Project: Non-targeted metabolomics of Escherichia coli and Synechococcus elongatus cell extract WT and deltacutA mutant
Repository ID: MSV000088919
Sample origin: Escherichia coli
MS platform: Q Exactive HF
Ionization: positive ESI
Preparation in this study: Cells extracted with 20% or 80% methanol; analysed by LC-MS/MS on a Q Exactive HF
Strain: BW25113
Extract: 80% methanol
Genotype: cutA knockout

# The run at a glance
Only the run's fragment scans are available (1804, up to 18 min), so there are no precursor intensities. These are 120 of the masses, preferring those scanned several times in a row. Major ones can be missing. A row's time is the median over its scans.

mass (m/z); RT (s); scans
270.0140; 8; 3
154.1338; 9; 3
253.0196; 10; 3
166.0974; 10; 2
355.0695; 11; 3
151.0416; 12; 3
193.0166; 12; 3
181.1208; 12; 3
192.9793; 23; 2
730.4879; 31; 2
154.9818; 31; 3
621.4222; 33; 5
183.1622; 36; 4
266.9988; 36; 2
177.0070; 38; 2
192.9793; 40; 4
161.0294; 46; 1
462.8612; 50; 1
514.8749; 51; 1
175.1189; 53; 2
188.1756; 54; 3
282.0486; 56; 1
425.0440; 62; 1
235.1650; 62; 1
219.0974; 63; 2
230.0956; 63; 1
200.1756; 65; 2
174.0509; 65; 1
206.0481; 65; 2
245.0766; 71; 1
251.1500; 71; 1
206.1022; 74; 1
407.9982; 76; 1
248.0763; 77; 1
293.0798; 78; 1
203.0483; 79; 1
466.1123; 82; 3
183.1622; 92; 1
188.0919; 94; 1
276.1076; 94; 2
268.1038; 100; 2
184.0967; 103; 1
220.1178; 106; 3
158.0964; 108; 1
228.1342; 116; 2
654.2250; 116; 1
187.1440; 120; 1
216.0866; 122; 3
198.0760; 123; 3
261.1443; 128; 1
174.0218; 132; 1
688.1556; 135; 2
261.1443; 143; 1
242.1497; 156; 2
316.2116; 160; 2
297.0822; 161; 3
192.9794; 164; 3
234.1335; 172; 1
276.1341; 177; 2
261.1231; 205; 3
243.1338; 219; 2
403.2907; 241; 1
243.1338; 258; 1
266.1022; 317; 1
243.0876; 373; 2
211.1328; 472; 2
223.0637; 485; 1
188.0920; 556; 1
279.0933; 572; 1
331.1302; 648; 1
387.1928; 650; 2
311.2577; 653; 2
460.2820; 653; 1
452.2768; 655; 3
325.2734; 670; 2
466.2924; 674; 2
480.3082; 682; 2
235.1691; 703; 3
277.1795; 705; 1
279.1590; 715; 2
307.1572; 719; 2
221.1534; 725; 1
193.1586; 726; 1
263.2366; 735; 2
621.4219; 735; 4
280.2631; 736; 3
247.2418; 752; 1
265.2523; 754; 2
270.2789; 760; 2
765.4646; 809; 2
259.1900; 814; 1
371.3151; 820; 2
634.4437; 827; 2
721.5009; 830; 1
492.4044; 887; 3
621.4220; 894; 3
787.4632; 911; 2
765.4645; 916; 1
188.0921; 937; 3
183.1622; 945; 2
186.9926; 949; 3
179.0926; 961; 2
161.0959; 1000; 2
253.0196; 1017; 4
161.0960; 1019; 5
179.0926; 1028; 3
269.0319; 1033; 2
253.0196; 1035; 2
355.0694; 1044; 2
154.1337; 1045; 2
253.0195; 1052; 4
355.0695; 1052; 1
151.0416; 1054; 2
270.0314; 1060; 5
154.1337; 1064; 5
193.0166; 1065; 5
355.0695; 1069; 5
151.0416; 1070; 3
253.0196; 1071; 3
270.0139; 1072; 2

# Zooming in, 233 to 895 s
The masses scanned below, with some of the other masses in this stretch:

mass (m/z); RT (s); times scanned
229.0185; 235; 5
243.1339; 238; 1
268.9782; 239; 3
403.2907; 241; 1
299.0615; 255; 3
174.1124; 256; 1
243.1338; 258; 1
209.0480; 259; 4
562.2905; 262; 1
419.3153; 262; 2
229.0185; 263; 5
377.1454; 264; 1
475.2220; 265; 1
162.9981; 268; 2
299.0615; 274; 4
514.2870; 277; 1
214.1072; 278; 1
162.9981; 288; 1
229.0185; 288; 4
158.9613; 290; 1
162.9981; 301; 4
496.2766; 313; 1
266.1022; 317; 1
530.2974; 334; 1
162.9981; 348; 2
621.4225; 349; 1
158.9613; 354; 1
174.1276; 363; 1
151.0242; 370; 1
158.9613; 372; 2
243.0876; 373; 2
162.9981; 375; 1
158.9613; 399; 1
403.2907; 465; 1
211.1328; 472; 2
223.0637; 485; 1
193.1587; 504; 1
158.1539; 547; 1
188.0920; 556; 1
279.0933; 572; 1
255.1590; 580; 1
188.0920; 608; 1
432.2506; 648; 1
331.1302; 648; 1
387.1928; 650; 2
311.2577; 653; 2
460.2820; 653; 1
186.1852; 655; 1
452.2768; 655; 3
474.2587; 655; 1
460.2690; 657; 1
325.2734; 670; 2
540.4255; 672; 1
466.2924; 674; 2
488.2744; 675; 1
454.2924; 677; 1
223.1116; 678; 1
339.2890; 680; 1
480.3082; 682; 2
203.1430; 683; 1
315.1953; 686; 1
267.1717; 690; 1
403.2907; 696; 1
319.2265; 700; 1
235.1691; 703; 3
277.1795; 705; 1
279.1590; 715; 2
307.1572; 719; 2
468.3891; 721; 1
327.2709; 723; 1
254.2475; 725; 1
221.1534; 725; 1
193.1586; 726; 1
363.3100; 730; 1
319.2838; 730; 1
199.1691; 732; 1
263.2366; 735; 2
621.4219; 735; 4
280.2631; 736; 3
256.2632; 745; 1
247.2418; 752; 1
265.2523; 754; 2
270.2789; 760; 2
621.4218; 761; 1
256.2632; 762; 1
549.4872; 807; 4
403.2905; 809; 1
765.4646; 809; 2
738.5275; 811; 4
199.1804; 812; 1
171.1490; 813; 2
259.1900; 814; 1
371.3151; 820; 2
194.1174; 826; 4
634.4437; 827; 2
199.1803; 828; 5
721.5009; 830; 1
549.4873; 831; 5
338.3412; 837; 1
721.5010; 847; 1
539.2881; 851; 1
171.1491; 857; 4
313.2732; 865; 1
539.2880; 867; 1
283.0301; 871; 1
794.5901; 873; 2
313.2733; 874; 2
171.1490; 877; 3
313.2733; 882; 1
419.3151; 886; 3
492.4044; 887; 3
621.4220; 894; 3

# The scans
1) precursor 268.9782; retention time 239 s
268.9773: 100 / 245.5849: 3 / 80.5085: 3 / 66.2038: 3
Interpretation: Reads as siloxane background ion. This scan alone may not settle the call. Estimated probability 0.93.

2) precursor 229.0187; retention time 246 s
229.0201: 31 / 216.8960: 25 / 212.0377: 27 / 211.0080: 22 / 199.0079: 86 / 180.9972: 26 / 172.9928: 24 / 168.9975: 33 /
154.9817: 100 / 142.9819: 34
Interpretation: Precursor loses H2O to 211.0080, CH2O to 199.0079, C2H4O2 to 168.9975.

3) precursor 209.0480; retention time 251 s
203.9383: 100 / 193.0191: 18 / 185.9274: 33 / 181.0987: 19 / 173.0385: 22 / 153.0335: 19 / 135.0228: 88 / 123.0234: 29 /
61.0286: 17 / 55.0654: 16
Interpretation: Reads as inorganic or metal-containing ion. This scan alone may not settle the call. Estimated probability 0.78.

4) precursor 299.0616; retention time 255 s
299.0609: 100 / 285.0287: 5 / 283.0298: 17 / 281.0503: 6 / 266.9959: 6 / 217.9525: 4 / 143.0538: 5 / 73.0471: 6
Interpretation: Reads as metal adduct ion. Estimated probability 0.52.

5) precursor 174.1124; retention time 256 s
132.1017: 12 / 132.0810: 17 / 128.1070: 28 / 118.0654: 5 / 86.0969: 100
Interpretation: Tentatively N-acetyl-l-leucine, CC(=O)NC(CC(C)C)C(=O)O or a related isomer (C8H15NO3, [M+H]+). Estimated probability 0.62.
Assigned peaks: 86.0969 = C5H12N+; 128.1070 = C7H14NO+; 132.1017 = C6H14NO2+

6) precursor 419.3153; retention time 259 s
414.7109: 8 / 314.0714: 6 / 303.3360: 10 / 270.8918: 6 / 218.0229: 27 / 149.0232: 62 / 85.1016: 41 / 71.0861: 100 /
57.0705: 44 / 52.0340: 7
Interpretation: By mass alone: 149.0232 C8H5O3+, 85.1016 C6H13+.

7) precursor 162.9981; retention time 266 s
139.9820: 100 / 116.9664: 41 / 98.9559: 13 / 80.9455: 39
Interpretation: Reads as inorganic or metal-containing ion. Estimated probability 0.80.

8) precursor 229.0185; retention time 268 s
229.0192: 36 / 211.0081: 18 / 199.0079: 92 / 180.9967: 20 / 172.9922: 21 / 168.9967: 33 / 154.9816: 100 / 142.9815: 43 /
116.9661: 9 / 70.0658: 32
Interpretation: Precursor loses H2O to 211.0081, CH2O to 199.0079, C2H4O2 to 168.9967.

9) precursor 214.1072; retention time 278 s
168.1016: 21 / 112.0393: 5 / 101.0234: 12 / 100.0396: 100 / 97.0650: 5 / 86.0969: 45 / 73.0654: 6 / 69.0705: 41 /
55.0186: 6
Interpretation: [M+H-H2O]+ of C10H17NO5; probably 2-(3-carboxypropanoylamino)-3-methylpentanoic acid, CCC(C)C(NC(=O)CCC(=O)O)C(=O)O or a near isomer. Estimated probability 0.86.
Assigned peaks: 55.0186 = C3H3O+; 69.0705 = C5H9+; 73.0654 = C4H9O+; 86.0969 = C5H12N+; 97.0650 = C6H9O+; 100.0396 = C4H6NO2+; 101.0234 = C4H5O3+; 112.0393 = C5H6NO2+; 168.1016 = C9H14NO2+

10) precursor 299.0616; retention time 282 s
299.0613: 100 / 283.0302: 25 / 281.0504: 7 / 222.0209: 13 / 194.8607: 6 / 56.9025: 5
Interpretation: Reads as metal adduct ion. This scan alone may not settle the call. Estimated probability 0.73.

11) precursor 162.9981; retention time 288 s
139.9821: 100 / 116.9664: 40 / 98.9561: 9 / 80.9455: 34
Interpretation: Reads as inorganic or metal-containing ion. Estimated probability 0.80.

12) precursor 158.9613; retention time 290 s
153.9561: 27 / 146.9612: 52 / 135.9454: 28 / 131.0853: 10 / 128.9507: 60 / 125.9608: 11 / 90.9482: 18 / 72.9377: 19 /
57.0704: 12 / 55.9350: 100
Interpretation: Reads as salt cluster ion. Estimated probability 0.80.

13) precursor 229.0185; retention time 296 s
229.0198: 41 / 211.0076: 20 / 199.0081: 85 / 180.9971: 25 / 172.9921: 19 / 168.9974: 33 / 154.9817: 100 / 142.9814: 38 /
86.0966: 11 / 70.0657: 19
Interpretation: Precursor loses H2O to 211.0076, CH2O to 199.0081, C2H4O2 to 168.9974.

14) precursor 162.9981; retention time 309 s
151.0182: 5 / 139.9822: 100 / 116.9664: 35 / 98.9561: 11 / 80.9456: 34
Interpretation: Reads as inorganic or metal-containing ion. Estimated probability 0.80.

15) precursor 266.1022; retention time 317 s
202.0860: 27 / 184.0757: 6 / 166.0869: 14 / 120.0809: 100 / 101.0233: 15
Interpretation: [M+H]+ of C13H15NO5, probably N-succinyl-phenylalanine, O=C(O)CCC(=O)NC(Cc1ccccc1)C(=O)O. Estimated probability 0.75.
Chance of each structure for C13H15NO5 [M+H]+: 0.75 N-succinyl-phenylalanine, O=C(O)CCC(=O)NC(Cc1ccccc1)C(=O)O; 0.25 none of these
Assigned peaks: 101.0233 = C4H5O3+; 120.0809 = C8H10N+ phenylalanine immonium; 166.0869 = C9H12NO2+; 184.0757 = C12H10NO+; 202.0860 = C12H12NO2+

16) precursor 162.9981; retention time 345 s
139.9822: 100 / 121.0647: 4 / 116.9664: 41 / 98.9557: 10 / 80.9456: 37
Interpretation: Reads as inorganic or metal-containing ion. Estimated probability 0.80.

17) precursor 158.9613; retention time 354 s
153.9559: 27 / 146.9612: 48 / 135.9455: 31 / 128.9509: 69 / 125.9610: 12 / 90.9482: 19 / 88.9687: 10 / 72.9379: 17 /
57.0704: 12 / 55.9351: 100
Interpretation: Reads as salt cluster ion. Estimated probability 0.80.

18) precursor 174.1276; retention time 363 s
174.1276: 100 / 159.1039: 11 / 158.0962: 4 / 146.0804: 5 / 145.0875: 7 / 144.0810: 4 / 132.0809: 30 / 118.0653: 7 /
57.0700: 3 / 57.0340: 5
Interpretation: [M+H]+ of C12H15N; probably 2,2,4-Trimethyl-1,2-dihydroquinoline, CC1=CC(C)(C)Nc2ccccc21 or a near isomer. Estimated probability 0.74.
Chance of each structure for C12H15N [M+H]+: 0.38 2,2,4-Trimethyl-1,2-dihydroquinoline, CC1=CC(C)(C)Nc2ccccc21; 0.62 none of these
Assigned peaks: 57.0700 = C4H9+; 118.0653 = C8H8N+; 132.0809 = C9H10N+; 144.0810 = C10H10N+; 158.0962 = C11H12N+; 159.1039 = C11H13N+•; 174.1276 = precursor

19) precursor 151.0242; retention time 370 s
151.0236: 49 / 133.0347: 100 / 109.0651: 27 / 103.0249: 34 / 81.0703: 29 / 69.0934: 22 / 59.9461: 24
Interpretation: Not annotated.

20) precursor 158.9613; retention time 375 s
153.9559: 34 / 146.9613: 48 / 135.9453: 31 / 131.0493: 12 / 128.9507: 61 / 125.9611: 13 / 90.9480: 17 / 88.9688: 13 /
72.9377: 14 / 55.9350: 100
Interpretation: Reads as salt cluster ion. Estimated probability 0.80.

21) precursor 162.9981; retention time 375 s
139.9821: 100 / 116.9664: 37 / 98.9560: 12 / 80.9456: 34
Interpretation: Reads as inorganic or metal-containing ion. Estimated probability 0.80.

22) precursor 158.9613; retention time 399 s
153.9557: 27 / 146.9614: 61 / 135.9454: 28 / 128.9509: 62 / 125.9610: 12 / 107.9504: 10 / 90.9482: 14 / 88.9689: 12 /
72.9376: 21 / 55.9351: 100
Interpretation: Reads as salt cluster ion. Estimated probability 0.80.

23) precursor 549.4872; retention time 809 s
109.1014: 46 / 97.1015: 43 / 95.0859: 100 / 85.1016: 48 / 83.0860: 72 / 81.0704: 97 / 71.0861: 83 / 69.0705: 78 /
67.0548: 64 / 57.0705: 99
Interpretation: Ion C35H65O4+, likely [M+H-H2O]+ of C35H66O5; structure open. Estimated probability 0.97.
Assigned peaks: 57.0705 = C4H9+; 67.0548 = C5H7+; 69.0705 = C5H9+; 71.0861 = C5H11+; 81.0704 = C6H9+; 83.0860 = C6H11+; 85.1016 = C6H13+; 95.0859 = C7H11+; 97.1015 = C7H13+; 109.1014 = C8H13+

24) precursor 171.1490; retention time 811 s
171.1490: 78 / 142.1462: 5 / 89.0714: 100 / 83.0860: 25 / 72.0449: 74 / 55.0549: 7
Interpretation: Ion C9H19N2O+, likely [M+H]+ of C9H18N2O; structure open. Estimated probability 0.90.
Chance of each structure for C9H18N2O [M+H]+: 0.28 3-Cyclohexyl-1,1-dimethylurea, CN(C)C(=O)NC1CCCCC1; 0.72 none of these
Assigned peaks: 55.0549 = C4H7+; 72.0449 = C3H6NO+; 83.0860 = C6H11+; 89.0714 = C3H9N2O+; 171.1490 = precursor

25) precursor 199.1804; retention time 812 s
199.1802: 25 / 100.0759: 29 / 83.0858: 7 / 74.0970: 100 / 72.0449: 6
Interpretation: Ion C11H23N2O+, likely [M+H]+ of C11H22N2O; structure open. Estimated probability 0.96.
Chance of each structure for C11H22N2O [M+H]+: 0.20 3-cyclohexyl-1,1-diethylurea, CCN(CC)C(=O)NC1CCCCC1; 0.80 none of these
Assigned peaks: 72.0449 = C3H6NO+; 74.0970 = C4H12N+; 83.0858 = C6H11+; 100.0759 = C5H10NO+; 199.1802 = precursor

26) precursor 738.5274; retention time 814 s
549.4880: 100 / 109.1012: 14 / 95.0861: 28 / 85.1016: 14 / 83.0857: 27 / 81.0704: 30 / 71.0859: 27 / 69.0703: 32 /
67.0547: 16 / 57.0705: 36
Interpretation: phosphatidylglycerol (or its isomer BMP); PG 32:1; C38H73O10P; [M+NH4]+.
Assigned peaks: 57.0705 = C4H9+; 67.0547 = C5H7+; 69.0703 = C5H9+; 71.0859 = C5H11+; 81.0704 = C6H9+; 83.0857 = C6H11+; 85.1016 = C6H13+; 95.0861 = C7H11+; 109.1012 = C8H13+; 549.4880 = C35H65O4+

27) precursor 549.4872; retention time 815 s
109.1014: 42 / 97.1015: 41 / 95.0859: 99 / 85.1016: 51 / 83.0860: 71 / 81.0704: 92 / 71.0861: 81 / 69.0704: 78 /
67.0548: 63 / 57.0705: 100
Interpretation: Ion C35H65O4+, likely [M+H-H2O]+ of C35H66O5; structure open. Estimated probability 0.97. Likely class: Glycerolipids.
Assigned peaks: 57.0705 = C4H9+; 67.0548 = C5H7+; 69.0704 = C5H9+; 71.0861 = C5H11+; 81.0704 = C6H9+; 83.0860 = C6H11+; 85.1016 = C6H13+; 95.0859 = C7H11+; 97.1015 = C7H13+; 109.1014 = C8H13+

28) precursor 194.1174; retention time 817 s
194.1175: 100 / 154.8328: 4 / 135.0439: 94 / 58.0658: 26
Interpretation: Ion C11H16NO2+, likely [M+H]+ of C11H15NO2; structure open. Estimated probability 0.95.
Chance of each structure for C11H15NO2 [M+H]+: 0.11 1,3-Benzodioxolylbutanamine, CCC(N)Cc1ccc2c(c1)OCO2; 0.04 3-[[ethyl(methyl)amino]methyl]benzoic acid, CCN(C)Cc1cccc(C(=O)O)c1; 0.85 none of these
Assigned peaks: 58.0658 = C3H8N+; 135.0439 = C8H7O2+; 194.1175 = precursor

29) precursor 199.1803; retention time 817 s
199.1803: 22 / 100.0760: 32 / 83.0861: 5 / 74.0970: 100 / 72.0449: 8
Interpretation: Ion C11H23N2O+, likely [M+H]+ of C11H22N2O; structure open. Estimated probability 0.96. Likely class: Organic carbonic acids and derivatives.
Chance of each structure for C11H22N2O [M+H]+: 0.20 3-cyclohexyl-1,1-diethylurea, CCN(CC)C(=O)NC1CCCCC1; 0.80 none of these
Assigned peaks: 72.0449 = C3H6NO+; 74.0970 = C4H12N+; 83.0861 = C6H11+; 100.0760 = C5H10NO+; 199.1803 = precursor

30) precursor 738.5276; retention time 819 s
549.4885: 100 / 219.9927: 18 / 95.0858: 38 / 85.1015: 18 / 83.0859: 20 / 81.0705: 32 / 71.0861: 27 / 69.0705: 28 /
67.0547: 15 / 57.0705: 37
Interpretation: [M+NH4]+ of PG 32:1, C38H73O10P (rule-based lipid annotation). Only the total of carbons and double bonds is known.
Assigned peaks: 57.0705 = C4H9+; 67.0547 = C5H7+; 69.0705 = C5H9+; 71.0861 = C5H11+; 81.0705 = C6H9+; 83.0859 = C6H11+; 85.1015 = C6H13+; 95.0858 = C7H11+; 549.4885 = C35H65O4+

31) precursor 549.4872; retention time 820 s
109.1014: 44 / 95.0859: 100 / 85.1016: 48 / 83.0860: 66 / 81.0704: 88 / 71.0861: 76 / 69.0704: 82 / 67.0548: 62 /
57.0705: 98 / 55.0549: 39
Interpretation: Ion C35H65O4+, likely [M+H-H2O]+ of C35H66O5; structure open. Estimated probability 0.97.
Assigned peaks: 55.0549 = C4H7+; 57.0705 = C4H9+; 67.0548 = C5H7+; 69.0704 = C5H9+; 71.0861 = C5H11+; 81.0704 = C6H9+; 83.0860 = C6H11+; 85.1016 = C6H13+; 95.0859 = C7H11+; 109.1014 = C8H13+

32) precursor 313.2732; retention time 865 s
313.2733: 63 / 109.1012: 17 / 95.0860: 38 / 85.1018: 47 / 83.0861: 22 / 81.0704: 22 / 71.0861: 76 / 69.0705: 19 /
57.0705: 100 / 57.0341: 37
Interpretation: Probably MG 16:0, C19H38O4, as [M+H-H2O]+. Estimated probability 0.84.
Assigned peaks: 57.0341 = C3H5O+; 57.0705 = C4H9+; 69.0705 = C5H9+; 71.0861 = C5H11+; 81.0704 = C6H9+; 83.0861 = C6H11+; 85.1018 = C6H13+; 95.0860 = C7H11+; 109.1012 = C8H13+; 313.2733 = precursor

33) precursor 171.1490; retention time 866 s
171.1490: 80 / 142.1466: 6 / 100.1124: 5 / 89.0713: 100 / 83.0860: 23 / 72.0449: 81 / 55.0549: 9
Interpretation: Ion C9H19N2O+, likely [M+H]+ of C9H18N2O; structure open. Estimated probability 0.90.
Chance of each structure for C9H18N2O [M+H]+: 0.28 3-Cyclohexyl-1,1-dimethylurea, CN(C)C(=O)NC1CCCCC1; 0.72 none of these
Assigned peaks: 55.0549 = C4H7+; 72.0449 = C3H6NO+; 83.0860 = C6H11+; 89.0713 = C3H9N2O+; 100.1124 = C6H14N+; 171.1490 = precursor

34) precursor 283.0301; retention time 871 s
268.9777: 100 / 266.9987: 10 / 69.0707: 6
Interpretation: Reads as inorganic or metal-containing ion. This scan alone may not settle the call. Estimated probability 0.78.

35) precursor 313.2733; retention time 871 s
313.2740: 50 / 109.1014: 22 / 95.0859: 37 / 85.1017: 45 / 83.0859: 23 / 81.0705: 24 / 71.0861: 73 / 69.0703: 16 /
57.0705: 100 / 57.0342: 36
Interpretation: Probably MG 16:0, C19H38O4, as [M+H-H2O]+. Estimated probability 0.84.
Assigned peaks: 57.0342 = C3H5O+; 57.0705 = C4H9+; 69.0703 = C5H9+; 71.0861 = C5H11+; 81.0705 = C6H9+; 83.0859 = C6H11+; 85.1017 = C6H13+; 95.0859 = C7H11+; 109.1014 = C8H13+; 313.2740 = precursor

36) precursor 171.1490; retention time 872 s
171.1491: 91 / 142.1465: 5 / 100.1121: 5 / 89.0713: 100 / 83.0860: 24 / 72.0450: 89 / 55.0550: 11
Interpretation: Ion C9H19N2O+, likely [M+H]+ of C9H18N2O; structure open. Estimated probability 0.90.
Chance of each structure for C9H18N2O [M+H]+: 0.28 3-Cyclohexyl-1,1-dimethylurea, CN(C)C(=O)NC1CCCCC1; 0.72 none of these
Assigned peaks: 55.0550 = C4H7+; 72.0450 = C3H6NO+; 83.0860 = C6H11+; 89.0713 = C3H9N2O+; 100.1121 = C6H14N+; 171.1491 = precursor

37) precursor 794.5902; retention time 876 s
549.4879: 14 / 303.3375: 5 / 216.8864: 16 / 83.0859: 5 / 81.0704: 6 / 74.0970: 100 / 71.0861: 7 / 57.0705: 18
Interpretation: By mass alone: 81.0704 C6H9+, 74.0970 C4H12N+.

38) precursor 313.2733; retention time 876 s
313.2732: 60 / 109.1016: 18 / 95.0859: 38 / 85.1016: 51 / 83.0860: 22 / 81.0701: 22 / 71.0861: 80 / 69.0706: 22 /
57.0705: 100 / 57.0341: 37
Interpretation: Probably MG 16:0, C19H38O4, as [M+H-H2O]+. Estimated probability 0.84.
Assigned peaks: 57.0341 = C3H5O+; 57.0705 = C4H9+; 69.0706 = C5H9+; 71.0861 = C5H11+; 81.0701 = C6H9+; 83.0860 = C6H11+; 85.1016 = C6H13+; 95.0859 = C7H11+; 109.1016 = C8H13+; 313.2732 = precursor

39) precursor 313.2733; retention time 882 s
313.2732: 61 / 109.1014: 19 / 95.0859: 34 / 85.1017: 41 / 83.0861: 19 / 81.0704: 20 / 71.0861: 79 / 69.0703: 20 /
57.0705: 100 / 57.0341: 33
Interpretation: Probably MG 16:0, C19H38O4, as [M+H-H2O]+. Estimated probability 0.84.
Assigned peaks: 57.0341 = C3H5O+; 57.0705 = C4H9+; 69.0703 = C5H9+; 71.0861 = C5H11+; 81.0704 = C6H9+; 83.0861 = C6H11+; 85.1017 = C6H13+; 95.0859 = C7H11+; 109.1014 = C8H13+; 313.2732 = precursor

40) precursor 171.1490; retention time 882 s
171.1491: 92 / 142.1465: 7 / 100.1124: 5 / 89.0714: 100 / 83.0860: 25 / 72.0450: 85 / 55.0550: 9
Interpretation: Ion C9H19N2O+, likely [M+H]+ of C9H18N2O; structure open. Estimated probability 0.90.
Chance of each structure for C9H18N2O [M+H]+: 0.28 3-Cyclohexyl-1,1-dimethylurea, CN(C)C(=O)NC1CCCCC1; 0.72 none of these
Assigned peaks: 55.0550 = C4H7+; 72.0450 = C3H6NO+; 83.0860 = C6H11+; 89.0714 = C3H9N2O+; 100.1124 = C6H14N+; 171.1491 = precursor

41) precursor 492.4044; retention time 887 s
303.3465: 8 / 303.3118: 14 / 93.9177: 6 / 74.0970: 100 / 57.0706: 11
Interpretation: Tentative composition C30H54NO4+. This scan alone may not settle the call. Estimated probability 0.70.
Assigned peaks: 57.0706 = C4H9+; 74.0970 = C4H12N+

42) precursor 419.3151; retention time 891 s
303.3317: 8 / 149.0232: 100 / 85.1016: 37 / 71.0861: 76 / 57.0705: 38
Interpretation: By mass alone: 85.1016 C6H13+, 71.0861 C5H11+.

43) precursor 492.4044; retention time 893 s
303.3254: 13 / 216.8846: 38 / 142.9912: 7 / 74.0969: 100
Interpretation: Tentative composition C30H54NO4+. Estimated probability 0.72.
Chance of each structure for C30H50O4 [M+NH4]+: 0.10 CC(=O)OC1CCC2(C)C(CCC3C2CCC2(C)C(C(C)CCC(=O)OC(C)(C)C)CCC32)C1; 0.90 none of these
Assigned peaks: 74.0969 = C4H12N+

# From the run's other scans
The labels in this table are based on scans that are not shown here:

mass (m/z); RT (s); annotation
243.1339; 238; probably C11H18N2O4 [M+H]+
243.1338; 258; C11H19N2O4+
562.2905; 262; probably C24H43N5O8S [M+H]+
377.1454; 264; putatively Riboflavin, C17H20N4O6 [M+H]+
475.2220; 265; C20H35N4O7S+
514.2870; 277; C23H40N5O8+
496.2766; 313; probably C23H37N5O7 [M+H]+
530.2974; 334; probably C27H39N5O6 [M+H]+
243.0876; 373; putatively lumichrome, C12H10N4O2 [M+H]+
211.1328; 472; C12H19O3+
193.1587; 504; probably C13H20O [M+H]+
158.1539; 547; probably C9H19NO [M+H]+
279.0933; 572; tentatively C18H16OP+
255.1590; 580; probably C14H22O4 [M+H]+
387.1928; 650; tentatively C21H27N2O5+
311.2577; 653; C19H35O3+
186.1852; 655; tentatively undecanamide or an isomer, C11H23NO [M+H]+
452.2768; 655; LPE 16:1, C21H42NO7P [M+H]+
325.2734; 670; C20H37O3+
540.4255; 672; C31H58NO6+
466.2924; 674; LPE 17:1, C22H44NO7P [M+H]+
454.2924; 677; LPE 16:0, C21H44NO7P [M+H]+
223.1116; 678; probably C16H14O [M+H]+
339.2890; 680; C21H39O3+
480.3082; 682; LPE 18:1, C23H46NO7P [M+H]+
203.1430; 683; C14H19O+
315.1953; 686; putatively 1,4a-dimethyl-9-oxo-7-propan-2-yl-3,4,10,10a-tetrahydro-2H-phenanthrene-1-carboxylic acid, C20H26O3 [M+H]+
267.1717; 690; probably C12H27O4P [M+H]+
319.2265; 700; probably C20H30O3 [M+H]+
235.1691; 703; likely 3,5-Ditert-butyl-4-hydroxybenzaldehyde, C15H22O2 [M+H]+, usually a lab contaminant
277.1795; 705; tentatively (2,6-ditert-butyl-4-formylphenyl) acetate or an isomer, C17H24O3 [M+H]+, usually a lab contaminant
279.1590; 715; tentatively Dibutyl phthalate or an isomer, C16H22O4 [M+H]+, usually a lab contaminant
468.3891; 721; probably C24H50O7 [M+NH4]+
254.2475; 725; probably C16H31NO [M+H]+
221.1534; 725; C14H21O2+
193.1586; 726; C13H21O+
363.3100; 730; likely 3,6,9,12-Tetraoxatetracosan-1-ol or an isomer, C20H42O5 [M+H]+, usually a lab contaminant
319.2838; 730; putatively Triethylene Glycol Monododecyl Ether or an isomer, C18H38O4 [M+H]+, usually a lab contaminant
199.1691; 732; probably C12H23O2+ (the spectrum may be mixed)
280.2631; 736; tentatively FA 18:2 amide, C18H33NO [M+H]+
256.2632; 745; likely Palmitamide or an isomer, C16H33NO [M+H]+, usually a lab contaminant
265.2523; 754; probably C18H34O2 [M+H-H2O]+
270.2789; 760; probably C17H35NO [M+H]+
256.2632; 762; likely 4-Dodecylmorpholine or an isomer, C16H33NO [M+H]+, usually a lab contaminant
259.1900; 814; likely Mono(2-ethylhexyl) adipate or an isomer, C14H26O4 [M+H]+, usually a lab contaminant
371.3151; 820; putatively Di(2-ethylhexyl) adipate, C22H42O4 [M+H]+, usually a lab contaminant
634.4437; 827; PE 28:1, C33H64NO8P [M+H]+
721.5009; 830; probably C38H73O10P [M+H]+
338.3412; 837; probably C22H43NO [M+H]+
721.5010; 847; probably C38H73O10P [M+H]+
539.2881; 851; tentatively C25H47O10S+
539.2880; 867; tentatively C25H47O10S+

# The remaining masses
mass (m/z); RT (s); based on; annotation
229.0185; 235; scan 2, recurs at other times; unlabelled (perhaps background, or a peak's tail)
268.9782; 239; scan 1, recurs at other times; probably a siloxane background ion (perhaps background, or a peak's tail)
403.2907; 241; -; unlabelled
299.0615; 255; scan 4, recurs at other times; probably a metal adduct ion (perhaps background, or a peak's tail)
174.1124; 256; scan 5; tentatively N-acetyl-l-leucine or an isomer, C8H15NO3 [M+H]+
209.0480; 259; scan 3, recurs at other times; probably an inorganic or metal-containing ion (perhaps background, or a peak's tail)
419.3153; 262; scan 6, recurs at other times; unlabelled (perhaps background, or a peak's tail)
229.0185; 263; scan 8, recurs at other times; unlabelled (perhaps background, or a peak's tail)
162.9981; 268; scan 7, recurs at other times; probably an inorganic or metal-containing ion (perhaps background, or a peak's tail)
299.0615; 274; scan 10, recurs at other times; probably a metal adduct ion (perhaps background, or a peak's tail)
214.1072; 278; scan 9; likely 2-(3-carboxypropanoylamino)-3-methylpentanoic acid or an isomer, C10H17NO5 [M+H-H2O]+
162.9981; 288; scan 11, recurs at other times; probably an inorganic or metal-containing ion (perhaps background, or a peak's tail)
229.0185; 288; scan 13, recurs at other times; unlabelled (perhaps background, or a peak's tail)
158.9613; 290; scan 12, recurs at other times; probably a salt cluster ion (perhaps background, or a peak's tail)
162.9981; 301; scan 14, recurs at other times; probably an inorganic or metal-containing ion (perhaps background, or a peak's tail)
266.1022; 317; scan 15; likely N-succinyl-phenylalanine, C13H15NO5 [M+H]+
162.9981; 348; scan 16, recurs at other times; probably an inorganic or metal-containing ion (perhaps background, or a peak's tail)
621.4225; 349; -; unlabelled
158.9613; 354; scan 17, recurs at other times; probably a salt cluster ion (perhaps background, or a peak's tail)
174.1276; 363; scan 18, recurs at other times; likely 2,2,4-Trimethyl-1,2-dihydroquinoline or an isomer, C12H15N [M+H]+, usually a lab contaminant (perhaps background, or a peak's tail)
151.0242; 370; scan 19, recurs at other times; unlabelled (perhaps background, or a peak's tail)
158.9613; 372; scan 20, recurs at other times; probably a salt cluster ion (perhaps background, or a peak's tail)
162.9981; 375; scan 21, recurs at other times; probably an inorganic or metal-containing ion (perhaps background, or a peak's tail)
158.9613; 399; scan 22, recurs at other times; probably a salt cluster ion (perhaps background, or a peak's tail)
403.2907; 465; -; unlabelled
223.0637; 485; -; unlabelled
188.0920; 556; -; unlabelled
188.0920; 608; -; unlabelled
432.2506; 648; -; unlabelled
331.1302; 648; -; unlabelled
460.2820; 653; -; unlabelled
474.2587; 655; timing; probably [M+Na]+ of the molecule that gives 452.2768 (LPE 16:1)
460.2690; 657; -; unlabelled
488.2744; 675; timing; probably [M+Na]+ of the molecule that gives 466.2924 (LPE 17:1)
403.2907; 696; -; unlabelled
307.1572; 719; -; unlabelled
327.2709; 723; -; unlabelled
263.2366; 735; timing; probably [M+H-NH3]+ of the molecule that gives 280.2631 (tentatively FA 18:2 amide)
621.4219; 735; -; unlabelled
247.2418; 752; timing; probably [M+H-2H2O]+ of the molecule that gives 265.2523 (C18H34O2)
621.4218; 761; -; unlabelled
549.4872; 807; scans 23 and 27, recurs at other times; probably C35H66O5 [M+H-H2O]+ (perhaps background, or a peak's tail)
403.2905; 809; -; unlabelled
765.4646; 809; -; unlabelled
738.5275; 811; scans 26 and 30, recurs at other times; PG 32:1 or its isomer BMP, C38H73O10P [M+NH4]+ (perhaps background, or a peak's tail)
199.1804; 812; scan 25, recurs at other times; probably C11H22N2O [M+H]+ (perhaps background, or a peak's tail)
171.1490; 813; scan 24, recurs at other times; probably C9H18N2O [M+H]+ (perhaps background, or a peak's tail)
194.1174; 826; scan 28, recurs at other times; probably C11H15NO2 [M+H]+ (perhaps background, or a peak's tail)
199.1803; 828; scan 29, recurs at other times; probably C11H22N2O [M+H]+ (perhaps background, or a peak's tail)
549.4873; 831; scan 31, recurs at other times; probably C35H66O5 [M+H-H2O]+ (perhaps background, or a peak's tail)
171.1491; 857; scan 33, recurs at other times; probably C9H18N2O [M+H]+ (perhaps background, or a peak's tail)
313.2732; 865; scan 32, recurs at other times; likely MG 16:0, C19H38O4 [M+H-H2O]+ (perhaps background, or a peak's tail)
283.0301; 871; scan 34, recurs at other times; probably an inorganic or metal-containing ion (perhaps background, or a peak's tail)
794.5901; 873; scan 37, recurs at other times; unlabelled (perhaps background, or a peak's tail)
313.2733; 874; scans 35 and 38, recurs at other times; likely MG 16:0, C19H38O4 [M+H-H2O]+ (perhaps background, or a peak's tail)
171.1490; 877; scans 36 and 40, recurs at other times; probably C9H18N2O [M+H]+ (perhaps background, or a peak's tail)
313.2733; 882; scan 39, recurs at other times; likely MG 16:0, C19H38O4 [M+H-H2O]+ (perhaps background, or a peak's tail)
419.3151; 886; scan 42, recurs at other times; unlabelled (perhaps background, or a peak's tail)
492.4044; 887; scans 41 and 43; tentatively C30H54NO4+
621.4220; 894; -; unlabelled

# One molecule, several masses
- At 655 s, 2 masses probably come from one molecule, LPE 16:1 (C21H42NO7P): 452.2768 [M+H]+ and 474.2587 [M+Na]+.
- At 674 s, 2 masses probably come from one molecule, LPE 17:1 (C22H44NO7P): 466.2924 [M+H]+ and 488.2744 [M+Na]+.
- At 736 s, 2 masses probably come from one molecule, tentatively FA 18:2 amide (C18H33NO): 280.2631 [M+H]+ and 263.2366 [M+H-NH3]+.
- At 754 s, 2 masses probably come from one molecule, C18H34O2: 265.2523 [M+H-H2O]+ and 247.2418 [M+H-2H2O]+.